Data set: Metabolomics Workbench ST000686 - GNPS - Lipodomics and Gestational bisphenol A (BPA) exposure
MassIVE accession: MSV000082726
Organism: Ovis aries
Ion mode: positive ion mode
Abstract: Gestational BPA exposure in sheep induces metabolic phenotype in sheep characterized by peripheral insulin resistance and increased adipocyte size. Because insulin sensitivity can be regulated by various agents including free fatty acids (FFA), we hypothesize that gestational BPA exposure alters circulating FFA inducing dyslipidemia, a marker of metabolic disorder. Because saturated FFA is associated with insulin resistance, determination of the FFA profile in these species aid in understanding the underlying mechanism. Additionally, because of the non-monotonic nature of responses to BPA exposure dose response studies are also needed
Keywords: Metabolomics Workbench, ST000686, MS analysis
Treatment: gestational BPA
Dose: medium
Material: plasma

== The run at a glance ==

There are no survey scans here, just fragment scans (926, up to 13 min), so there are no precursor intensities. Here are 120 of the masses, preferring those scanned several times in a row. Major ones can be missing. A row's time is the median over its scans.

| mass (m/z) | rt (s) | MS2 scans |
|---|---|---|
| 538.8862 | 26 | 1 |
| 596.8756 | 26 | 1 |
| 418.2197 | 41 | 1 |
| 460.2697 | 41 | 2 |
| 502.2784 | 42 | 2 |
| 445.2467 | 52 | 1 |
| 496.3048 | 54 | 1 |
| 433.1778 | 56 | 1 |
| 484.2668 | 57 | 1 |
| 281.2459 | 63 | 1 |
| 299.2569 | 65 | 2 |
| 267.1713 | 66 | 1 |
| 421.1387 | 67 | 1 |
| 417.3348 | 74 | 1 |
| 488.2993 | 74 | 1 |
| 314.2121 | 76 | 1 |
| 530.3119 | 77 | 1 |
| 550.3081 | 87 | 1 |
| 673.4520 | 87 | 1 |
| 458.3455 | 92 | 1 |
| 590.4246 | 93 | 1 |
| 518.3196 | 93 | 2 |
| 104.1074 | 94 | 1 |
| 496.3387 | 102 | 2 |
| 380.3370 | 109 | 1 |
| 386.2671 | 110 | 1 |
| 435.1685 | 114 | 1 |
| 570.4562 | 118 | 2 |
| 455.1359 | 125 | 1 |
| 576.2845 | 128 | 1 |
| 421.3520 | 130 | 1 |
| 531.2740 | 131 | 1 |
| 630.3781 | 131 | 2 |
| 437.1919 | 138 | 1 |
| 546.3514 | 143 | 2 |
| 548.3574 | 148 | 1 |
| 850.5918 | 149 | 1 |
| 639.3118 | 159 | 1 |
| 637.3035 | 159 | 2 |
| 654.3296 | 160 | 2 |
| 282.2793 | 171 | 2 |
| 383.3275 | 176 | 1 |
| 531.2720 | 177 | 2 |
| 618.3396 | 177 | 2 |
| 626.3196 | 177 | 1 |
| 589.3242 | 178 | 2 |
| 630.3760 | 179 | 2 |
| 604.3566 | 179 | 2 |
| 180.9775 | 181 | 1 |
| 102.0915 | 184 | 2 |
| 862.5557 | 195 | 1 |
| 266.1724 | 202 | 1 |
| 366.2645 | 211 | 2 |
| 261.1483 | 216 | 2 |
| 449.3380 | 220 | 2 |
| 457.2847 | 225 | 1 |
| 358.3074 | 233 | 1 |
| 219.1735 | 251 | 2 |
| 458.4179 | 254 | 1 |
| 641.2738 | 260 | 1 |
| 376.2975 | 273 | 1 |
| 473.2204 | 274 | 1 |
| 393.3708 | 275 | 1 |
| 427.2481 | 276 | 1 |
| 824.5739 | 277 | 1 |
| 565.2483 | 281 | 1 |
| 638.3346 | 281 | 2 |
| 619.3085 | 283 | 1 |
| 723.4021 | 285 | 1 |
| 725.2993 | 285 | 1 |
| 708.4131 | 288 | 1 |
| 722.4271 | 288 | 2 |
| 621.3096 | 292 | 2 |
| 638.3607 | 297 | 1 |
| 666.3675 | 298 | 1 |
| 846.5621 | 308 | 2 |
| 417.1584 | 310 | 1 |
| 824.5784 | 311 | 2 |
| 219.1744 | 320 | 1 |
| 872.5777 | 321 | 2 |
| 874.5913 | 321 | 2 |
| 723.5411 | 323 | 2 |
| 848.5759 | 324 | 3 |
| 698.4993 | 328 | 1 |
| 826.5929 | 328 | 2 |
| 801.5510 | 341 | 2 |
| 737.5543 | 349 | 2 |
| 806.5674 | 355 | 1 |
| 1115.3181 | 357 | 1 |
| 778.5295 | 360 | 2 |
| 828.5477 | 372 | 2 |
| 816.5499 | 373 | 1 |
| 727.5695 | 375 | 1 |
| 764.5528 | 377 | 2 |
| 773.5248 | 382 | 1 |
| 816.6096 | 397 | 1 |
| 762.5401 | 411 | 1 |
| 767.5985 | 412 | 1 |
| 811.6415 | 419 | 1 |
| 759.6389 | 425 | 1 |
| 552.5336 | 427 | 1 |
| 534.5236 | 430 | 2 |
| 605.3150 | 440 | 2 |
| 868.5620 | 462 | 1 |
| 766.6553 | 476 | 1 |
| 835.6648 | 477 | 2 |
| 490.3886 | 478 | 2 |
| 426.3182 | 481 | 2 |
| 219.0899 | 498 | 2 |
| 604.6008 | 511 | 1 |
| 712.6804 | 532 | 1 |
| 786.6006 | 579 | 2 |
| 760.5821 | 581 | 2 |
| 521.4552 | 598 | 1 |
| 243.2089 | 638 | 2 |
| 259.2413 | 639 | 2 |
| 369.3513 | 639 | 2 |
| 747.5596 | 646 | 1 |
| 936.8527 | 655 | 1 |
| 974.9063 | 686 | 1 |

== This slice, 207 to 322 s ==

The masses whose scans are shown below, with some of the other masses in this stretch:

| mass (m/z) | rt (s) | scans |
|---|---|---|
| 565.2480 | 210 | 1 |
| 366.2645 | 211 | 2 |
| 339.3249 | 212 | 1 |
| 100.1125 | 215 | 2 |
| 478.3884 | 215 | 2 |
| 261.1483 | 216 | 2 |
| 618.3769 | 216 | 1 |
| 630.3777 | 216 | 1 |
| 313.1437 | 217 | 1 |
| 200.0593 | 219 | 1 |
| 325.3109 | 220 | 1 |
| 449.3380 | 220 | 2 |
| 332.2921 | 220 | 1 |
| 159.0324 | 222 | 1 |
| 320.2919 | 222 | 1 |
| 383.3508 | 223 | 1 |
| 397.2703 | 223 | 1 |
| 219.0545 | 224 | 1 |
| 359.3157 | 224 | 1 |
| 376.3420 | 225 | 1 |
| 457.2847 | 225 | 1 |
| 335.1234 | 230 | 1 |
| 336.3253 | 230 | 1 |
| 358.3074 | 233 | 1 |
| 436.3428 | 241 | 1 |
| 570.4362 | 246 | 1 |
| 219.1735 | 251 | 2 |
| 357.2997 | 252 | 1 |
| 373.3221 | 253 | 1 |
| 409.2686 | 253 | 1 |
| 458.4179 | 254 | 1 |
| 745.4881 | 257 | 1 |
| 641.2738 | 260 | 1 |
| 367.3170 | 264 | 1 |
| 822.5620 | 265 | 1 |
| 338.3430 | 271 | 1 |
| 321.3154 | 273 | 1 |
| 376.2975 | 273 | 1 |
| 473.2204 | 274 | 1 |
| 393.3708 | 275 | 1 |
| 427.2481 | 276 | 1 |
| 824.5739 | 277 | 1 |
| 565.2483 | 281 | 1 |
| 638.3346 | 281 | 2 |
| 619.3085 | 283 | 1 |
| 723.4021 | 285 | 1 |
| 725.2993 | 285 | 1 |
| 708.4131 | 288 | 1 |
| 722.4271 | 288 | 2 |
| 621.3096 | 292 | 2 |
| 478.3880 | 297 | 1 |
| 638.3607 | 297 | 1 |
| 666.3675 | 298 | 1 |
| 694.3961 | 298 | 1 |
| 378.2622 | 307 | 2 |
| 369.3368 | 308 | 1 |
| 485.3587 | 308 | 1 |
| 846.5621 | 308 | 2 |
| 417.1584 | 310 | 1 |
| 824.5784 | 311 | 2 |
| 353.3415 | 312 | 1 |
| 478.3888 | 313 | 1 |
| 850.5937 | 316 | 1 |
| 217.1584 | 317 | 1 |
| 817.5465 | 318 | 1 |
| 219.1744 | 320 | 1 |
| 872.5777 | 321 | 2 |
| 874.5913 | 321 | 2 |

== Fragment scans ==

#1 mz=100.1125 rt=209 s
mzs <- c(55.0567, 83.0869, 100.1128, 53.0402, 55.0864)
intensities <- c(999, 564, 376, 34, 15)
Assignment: Ion formula C6H14N+; adduct and structure open. Some main peaks are unassigned, so the spectrum may be mixed.

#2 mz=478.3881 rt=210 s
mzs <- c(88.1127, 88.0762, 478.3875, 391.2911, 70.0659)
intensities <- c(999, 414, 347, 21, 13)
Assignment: Best ion formula, uncertain: C29H52NO4+. Confidence 0.87.
Assigned peaks: 88.0762 C4H10NO+ | 88.1127 C5H14N+ | 478.3875 C29H52NO4+ precursor

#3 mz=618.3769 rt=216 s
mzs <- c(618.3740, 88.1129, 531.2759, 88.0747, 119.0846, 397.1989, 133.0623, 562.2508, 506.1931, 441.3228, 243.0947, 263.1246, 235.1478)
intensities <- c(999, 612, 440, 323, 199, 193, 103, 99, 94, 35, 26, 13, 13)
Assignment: By mass alone: 119.0846 C9H11+, 88.0747 C4H10NO+.

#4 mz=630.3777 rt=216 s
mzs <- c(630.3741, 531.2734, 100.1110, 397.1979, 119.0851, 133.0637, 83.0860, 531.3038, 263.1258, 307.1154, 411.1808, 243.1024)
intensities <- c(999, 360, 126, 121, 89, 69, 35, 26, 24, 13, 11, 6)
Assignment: Ranked ion formulas (unconfirmed): C39H52NO6+ 0.42; C32H57NO9P+ 0.09. By mass alone: 119.0851 C9H11+, 100.1110 C6H14N+, 83.0860 C6H11+.

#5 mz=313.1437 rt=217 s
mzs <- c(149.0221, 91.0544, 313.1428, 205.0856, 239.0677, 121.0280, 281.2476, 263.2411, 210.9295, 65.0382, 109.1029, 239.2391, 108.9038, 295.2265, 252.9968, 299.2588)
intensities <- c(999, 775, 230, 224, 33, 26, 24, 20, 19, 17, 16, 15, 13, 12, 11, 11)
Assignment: [M+H]+ of C19H20O4; probably Benzyl butyl phthalate, CCCCOC(=O)c1ccccc1C(=O)OCc1ccccc1 or a near isomer. Confidence 0.90. Likely class: Benzene and substituted derivatives.
Assigned peaks: 91.0544 C7H7+ | 149.0221 C8H5O3+ | 205.0856 C12H13O3+ | 313.1428 C19H21O4+ precursor

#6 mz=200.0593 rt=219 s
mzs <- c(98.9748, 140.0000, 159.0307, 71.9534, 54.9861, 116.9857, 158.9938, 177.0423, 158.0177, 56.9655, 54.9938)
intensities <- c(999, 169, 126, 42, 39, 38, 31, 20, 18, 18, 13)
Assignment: Reads as calcium adduct ion (CaC7H14NO3+). Confidence 0.58.

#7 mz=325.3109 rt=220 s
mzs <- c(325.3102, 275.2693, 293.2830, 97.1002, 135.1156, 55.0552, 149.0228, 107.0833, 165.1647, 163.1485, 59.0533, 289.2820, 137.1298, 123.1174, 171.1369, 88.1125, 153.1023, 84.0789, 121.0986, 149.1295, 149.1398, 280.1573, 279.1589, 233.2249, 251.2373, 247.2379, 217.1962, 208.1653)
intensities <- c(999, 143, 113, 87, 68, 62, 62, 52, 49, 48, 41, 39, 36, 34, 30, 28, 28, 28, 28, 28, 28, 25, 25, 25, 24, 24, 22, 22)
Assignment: Neutral losses: CH4O to 293.2830. By mass alone: 97.1002 C7H13+, 88.1125 C5H14N+.

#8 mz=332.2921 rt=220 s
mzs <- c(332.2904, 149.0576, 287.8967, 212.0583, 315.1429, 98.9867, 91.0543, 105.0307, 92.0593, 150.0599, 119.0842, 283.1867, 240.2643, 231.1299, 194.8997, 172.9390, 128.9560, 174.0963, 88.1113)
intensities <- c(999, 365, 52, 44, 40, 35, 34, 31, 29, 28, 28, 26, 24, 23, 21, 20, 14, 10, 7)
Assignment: Best ion formula, uncertain: C20H39NNaO+. This ion alone may not settle the call.

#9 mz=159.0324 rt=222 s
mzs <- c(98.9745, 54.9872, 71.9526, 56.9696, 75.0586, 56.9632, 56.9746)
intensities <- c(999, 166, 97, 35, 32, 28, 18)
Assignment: Likely inorganic or metal-containing ion. Confidence 0.80.

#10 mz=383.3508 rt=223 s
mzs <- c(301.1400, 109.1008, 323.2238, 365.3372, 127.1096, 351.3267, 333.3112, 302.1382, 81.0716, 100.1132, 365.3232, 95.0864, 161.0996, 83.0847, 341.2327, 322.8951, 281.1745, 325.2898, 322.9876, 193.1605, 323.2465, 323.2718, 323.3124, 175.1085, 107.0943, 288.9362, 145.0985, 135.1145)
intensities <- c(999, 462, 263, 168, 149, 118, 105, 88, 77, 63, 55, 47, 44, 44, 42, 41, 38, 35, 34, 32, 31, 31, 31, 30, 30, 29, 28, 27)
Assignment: Best ion formula, uncertain: C24H47O3+. A better scan would help confirm this.

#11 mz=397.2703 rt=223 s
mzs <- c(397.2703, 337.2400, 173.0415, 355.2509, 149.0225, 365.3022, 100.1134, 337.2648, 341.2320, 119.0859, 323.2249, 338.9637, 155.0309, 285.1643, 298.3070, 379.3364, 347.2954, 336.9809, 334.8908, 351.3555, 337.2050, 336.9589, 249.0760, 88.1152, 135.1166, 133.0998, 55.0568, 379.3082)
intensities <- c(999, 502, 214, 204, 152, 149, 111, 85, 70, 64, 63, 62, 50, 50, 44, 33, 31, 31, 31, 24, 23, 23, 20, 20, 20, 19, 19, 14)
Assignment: Ion formula C21H42KO4+; adduct and structure open. This ion alone may not settle the call.

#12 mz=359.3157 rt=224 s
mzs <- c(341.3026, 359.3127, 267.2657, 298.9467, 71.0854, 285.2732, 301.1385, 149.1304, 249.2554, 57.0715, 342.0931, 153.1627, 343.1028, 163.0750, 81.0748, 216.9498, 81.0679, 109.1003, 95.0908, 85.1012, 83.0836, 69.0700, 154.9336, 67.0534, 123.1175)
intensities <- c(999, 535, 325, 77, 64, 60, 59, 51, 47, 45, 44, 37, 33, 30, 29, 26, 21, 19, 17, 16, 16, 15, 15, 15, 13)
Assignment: Likely the lipid MG 18:0 (C21H42O4, [M+H]+). Confidence 0.74.
Assigned peaks: 71.0854 C5H11+ | 249.2554 C18H33+ | 267.2657 C18H35O+ | 341.3026 C21H41O3+ | 359.3127 C21H43O4+ precursor

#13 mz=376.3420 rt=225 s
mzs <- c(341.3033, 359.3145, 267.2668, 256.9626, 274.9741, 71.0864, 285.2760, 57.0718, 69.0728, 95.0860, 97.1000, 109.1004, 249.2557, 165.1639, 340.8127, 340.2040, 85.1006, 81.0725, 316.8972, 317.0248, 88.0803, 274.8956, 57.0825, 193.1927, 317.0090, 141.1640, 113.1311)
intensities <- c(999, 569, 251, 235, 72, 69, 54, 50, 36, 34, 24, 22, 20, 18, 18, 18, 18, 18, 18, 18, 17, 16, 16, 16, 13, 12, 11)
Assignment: Comes out with scan 12, and together they fit one molecule, C21H42O4, as [M+H]+ there and [M+NH4]+ here. The ion is then C21H46NO4+.
Assigned peaks: 267.2668 C18H35O+ | 285.2760 C18H37O2+ | 341.3033 C21H41O3+ | 359.3145 C21H43O4+

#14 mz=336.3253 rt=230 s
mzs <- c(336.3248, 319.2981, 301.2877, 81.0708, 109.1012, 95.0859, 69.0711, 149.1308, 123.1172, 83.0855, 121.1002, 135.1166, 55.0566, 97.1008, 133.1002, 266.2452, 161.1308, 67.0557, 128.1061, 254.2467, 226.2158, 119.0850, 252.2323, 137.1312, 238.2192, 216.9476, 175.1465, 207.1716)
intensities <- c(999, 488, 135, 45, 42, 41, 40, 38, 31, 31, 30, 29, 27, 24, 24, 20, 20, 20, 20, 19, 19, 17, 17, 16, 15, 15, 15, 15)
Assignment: Ion formula C22H42NO+; adduct and structure open. Confidence 0.99.
Assigned peaks: 83.0855 C6H11+ | 95.0859 C7H11+ | 97.1008 C7H13+ | 109.1012 C8H13+ | 121.1002 C9H13+ | 123.1172 C9H15+ | 128.1061 C7H14NO+ | 133.1002 C10H13+ | 135.1166 C10H15+ | 301.2877 C22H37+ | 319.2981 C22H39O+ | 336.3248 C22H42NO+ precursor

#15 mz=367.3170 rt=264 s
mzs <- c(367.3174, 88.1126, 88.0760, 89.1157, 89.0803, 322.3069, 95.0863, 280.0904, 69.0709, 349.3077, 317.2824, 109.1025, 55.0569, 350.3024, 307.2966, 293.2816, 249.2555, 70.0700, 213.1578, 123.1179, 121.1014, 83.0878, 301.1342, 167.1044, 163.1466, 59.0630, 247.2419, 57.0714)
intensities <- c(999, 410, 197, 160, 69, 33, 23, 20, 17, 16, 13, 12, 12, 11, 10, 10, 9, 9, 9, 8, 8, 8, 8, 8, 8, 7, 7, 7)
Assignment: By mass alone: 88.1126 C5H14N+, 88.0760 C4H10NO+.

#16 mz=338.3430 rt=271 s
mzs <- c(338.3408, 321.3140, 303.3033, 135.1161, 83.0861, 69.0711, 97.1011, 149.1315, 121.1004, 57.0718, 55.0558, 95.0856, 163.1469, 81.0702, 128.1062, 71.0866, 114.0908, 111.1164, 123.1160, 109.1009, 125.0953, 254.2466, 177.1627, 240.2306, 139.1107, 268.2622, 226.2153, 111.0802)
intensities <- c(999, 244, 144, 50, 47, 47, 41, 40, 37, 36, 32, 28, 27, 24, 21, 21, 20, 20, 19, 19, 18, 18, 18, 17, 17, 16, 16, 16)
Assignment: [M+H]+ of FA 22:1 amide, C22H43NO; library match, given at the level the spectrum supports.
Assigned peaks: 81.0702 C6H9+ | 83.0861 C6H11+ | 95.0856 C7H11+ | 97.1011 C7H13+ | 109.1009 C8H13+ | 111.0802 C7H11O+ | 111.1164 C8H15+ | 114.0908 C6H12NO+ | 121.1004 C9H13+ | 123.1160 C9H15+ | 125.0953 C8H13O+ | 128.1062 C7H14NO+ | 135.1161 C10H15+ | 139.1107 C9H15O+ | 149.1315 C11H17+ | 163.1469 C12H19+ | 177.1627 C13H21+ | 226.2153 C14H28NO+ | 240.2306 C15H30NO+ | 254.2466 C16H32NO+ | 303.3033 C22H39+ | 321.3140 C22H41O+ | 338.3408 C22H44NO+ precursor

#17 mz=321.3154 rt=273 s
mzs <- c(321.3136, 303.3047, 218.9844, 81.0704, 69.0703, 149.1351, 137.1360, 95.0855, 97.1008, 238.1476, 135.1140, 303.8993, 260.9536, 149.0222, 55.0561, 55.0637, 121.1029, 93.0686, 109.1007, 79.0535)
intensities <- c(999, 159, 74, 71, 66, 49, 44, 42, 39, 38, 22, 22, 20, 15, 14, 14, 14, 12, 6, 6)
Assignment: Elutes with scan 16, and together they fit one molecule, C22H43NO, as [M+H]+ there and [M+H-NH3]+ here. That would make the ion C22H41O+.
Assigned peaks: 69.0703 C5H9+ | 81.0704 C6H9+ | 93.0686 C7H9+ | 95.0855 C7H11+ | 97.1008 C7H13+ | 109.1007 C8H13+ | 303.3047 C22H39+ | 321.3136 C22H41O+ precursor

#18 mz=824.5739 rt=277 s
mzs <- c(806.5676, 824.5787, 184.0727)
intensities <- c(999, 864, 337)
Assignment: Tentatively the lipid PC 38:5;O (C46H82NO9P, [M+H]+). This ion alone may not settle the call. Confidence 0.65.
Assigned peaks: 184.0727 C5H15NO4P+ | 806.5676 C46H81NO8P+ | 824.5787 C46H83NO9P+ precursor

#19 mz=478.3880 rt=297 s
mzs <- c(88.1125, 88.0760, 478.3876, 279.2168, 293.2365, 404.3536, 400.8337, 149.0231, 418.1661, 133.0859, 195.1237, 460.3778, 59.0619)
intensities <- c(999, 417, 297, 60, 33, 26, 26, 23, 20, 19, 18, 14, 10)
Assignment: Best ion formula, uncertain: C29H52NO4+. Confidence 0.87.
Assigned peaks: 88.0760 C4H10NO+ | 88.1125 C5H14N+ | 478.3876 C29H52NO4+ precursor

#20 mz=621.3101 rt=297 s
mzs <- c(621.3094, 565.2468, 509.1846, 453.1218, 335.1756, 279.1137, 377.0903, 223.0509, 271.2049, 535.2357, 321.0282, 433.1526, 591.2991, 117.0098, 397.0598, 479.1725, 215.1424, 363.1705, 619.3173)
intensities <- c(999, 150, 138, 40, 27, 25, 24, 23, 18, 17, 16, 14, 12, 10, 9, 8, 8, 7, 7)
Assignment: Likely formula C33H50O7P2 ([M+H]+, ion C33H51O7P2+). Confidence 0.91.
Assigned peaks: 215.1424 C15H19O+ | 223.0509 C11H12O3P+ | 271.2049 C19H27O+ | 279.1137 C15H20O3P+ | 335.1756 C19H28O3P+ | 377.0903 C15H23O7P2+ | 397.0598 C17H19O7P2+ | 433.1526 C19H31O7P2+ | 453.1218 C21H27O7P2+ | 479.1725 C24H33O6P2+ | 509.1846 C25H35O7P2+ | 535.2357 C28H41O6P2+ | 565.2468 C29H43O7P2+ | 591.2991 C32H49O6P2+ | 621.3094 C33H51O7P2+ precursor

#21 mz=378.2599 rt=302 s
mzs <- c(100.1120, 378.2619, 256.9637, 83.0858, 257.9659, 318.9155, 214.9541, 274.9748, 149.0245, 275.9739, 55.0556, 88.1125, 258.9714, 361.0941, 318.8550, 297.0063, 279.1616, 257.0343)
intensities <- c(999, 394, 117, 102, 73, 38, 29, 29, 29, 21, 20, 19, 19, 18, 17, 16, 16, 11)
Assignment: By mass alone: 100.1120 C6H14N+, 83.0858 C6H11+.

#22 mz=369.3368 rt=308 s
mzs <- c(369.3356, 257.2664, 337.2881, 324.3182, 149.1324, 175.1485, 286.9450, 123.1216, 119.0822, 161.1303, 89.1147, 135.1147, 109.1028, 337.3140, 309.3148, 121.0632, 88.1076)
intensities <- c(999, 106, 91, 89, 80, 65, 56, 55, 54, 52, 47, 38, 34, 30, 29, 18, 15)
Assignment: Best ion formula, uncertain: C23H45O3+. A better scan would help confirm this.

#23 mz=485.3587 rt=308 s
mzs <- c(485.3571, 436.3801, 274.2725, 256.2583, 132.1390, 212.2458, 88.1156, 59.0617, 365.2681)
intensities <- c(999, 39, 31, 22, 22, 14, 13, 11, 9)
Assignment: Best ion formula, uncertain: C29H50NaO4+. This ion alone may not settle the call.

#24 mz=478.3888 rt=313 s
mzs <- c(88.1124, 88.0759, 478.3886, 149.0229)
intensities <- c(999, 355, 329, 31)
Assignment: Ion formula C29H52NO4+; adduct and structure open. Confidence 0.91.
Assigned peaks: 88.0759 C4H10NO+ | 88.1124 C5H14N+ | 478.3886 C29H52NO4+ precursor

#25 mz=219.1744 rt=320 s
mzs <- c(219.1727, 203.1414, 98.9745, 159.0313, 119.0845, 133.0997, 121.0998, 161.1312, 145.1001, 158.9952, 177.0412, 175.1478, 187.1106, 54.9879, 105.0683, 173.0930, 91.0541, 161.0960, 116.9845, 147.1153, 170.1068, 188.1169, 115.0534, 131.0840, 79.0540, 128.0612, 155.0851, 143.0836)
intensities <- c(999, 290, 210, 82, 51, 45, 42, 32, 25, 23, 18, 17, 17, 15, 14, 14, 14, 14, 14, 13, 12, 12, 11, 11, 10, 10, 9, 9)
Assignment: Ion formula C15H23O+; adduct and structure open. Confidence 1.00.
Assigned peaks: 91.0541 C7H7+ | 119.0845 C9H11+ | 121.0998 C9H13+ | 133.0997 C10H13+ | 145.1001 C11H13+ | 147.1153 C11H15+ | 161.0960 C11H13O+ | 161.1312 C12H17+ | 175.1478 C13H19+ | 203.1414 C14H19O+ | 219.1727 C15H23O+ precursor

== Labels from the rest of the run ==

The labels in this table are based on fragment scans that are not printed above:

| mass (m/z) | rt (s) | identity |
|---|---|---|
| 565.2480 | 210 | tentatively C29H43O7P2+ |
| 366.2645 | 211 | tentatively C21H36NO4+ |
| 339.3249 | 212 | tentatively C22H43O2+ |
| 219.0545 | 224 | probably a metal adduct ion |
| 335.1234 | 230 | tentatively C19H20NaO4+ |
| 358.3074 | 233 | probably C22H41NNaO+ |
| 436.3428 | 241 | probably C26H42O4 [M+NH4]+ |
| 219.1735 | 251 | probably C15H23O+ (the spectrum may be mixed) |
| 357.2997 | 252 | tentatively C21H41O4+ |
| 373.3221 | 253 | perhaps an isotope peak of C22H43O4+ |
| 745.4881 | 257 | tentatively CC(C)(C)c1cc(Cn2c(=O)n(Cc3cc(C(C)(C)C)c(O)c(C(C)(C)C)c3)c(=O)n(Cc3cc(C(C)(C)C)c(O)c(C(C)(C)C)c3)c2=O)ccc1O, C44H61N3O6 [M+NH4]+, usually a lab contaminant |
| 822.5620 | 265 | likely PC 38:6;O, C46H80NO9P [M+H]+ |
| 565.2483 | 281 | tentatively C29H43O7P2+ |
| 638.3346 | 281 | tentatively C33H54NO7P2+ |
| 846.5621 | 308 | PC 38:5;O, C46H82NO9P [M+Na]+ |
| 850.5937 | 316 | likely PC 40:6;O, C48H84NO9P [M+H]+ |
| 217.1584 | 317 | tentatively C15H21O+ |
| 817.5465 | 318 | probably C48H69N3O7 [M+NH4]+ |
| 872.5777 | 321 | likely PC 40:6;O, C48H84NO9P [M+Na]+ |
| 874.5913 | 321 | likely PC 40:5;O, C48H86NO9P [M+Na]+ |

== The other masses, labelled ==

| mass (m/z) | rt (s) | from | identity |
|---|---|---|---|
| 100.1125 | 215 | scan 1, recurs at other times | probably C6H14N+ (the spectrum may be mixed) (perhaps background, or a peak's tail) |
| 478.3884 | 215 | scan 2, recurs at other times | tentatively C29H52NO4+ (perhaps background, or a peak's tail) |
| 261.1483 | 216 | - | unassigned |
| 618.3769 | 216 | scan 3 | unassigned |
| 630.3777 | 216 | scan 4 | unassigned |
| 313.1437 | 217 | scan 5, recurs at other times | likely Benzyl butyl phthalate or an isomer, C19H20O4 [M+H]+, usually a lab contaminant (perhaps background, or a peak's tail) |
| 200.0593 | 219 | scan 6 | probably a calcium adduct ion |
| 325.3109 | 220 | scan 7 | unassigned |
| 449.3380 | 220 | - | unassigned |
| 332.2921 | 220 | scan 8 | tentatively C20H39NNaO+ |
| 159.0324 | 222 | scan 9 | probably an inorganic or metal-containing ion |
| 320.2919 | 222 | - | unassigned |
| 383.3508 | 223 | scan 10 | tentatively C24H47O3+ |
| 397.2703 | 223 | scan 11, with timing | probably [M+K]+ of the molecule that gives 359.3157 (likely MG 18:0) |
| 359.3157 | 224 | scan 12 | likely MG 18:0, C21H42O4 [M+H]+ |
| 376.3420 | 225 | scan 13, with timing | probably [M+NH4]+ of the molecule that gives 359.3157 (likely MG 18:0) |
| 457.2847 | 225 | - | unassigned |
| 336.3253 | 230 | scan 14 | C22H42NO+ |
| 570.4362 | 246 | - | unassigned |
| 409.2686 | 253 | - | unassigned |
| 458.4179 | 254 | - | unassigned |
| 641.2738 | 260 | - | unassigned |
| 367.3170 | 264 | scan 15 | unassigned |
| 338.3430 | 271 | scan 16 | putatively FA 22:1 amide, C22H43NO [M+H]+, usually a lab contaminant |
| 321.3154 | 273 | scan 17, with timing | probably [M+H-NH3]+ of the molecule that gives 338.3430 (putatively FA 22:1 amide), usually a lab contaminant |
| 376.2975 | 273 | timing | probably [M+K]+ of the molecule that gives 338.3430 (putatively FA 22:1 amide), usually a lab contaminant |
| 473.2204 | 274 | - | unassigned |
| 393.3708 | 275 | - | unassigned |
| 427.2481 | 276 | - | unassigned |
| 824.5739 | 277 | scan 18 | tentatively PC 38:5;O, C46H82NO9P [M+H]+ |
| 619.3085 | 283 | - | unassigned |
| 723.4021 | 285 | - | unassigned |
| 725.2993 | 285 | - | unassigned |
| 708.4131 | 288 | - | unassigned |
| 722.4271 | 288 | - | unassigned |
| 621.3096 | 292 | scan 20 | probably C33H50O7P2 [M+H]+ |
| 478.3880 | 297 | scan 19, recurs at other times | tentatively C29H52NO4+ (perhaps background, or a peak's tail) |
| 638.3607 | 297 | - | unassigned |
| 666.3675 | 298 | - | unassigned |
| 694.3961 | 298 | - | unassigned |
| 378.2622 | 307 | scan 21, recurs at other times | unassigned (perhaps background, or a peak's tail) |
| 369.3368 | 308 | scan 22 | tentatively C23H45O3+ |
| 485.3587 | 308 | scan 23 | tentatively C29H50NaO4+ |
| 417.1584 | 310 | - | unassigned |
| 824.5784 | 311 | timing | probably [M+H]+ of the molecule that gives 846.5621 (PC 38:5;O) |
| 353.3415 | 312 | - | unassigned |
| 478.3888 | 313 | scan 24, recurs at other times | C29H52NO4+ (perhaps background, or a peak's tail) |
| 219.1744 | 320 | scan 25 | C15H23O+ |

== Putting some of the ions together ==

- At 224 s, 3 masses probably come from one molecule, likely MG 18:0 (C21H42O4): 359.3157 [M+H]+, 376.3420 [M+NH4]+ and 397.2703 [M+K]+.
- At 271 s, 3 masses probably come from one molecule, putatively FA 22:1 amide (C22H43NO), usually a lab contaminant: 338.3430 [M+H]+, 376.2975 [M+K]+ and 321.3154 [M+H-NH3]+.
- At 308 s, 2 masses probably come from one molecule, PC 38:5;O (C46H82NO9P): 846.5621 [M+Na]+ and 824.5784 [M+H]+.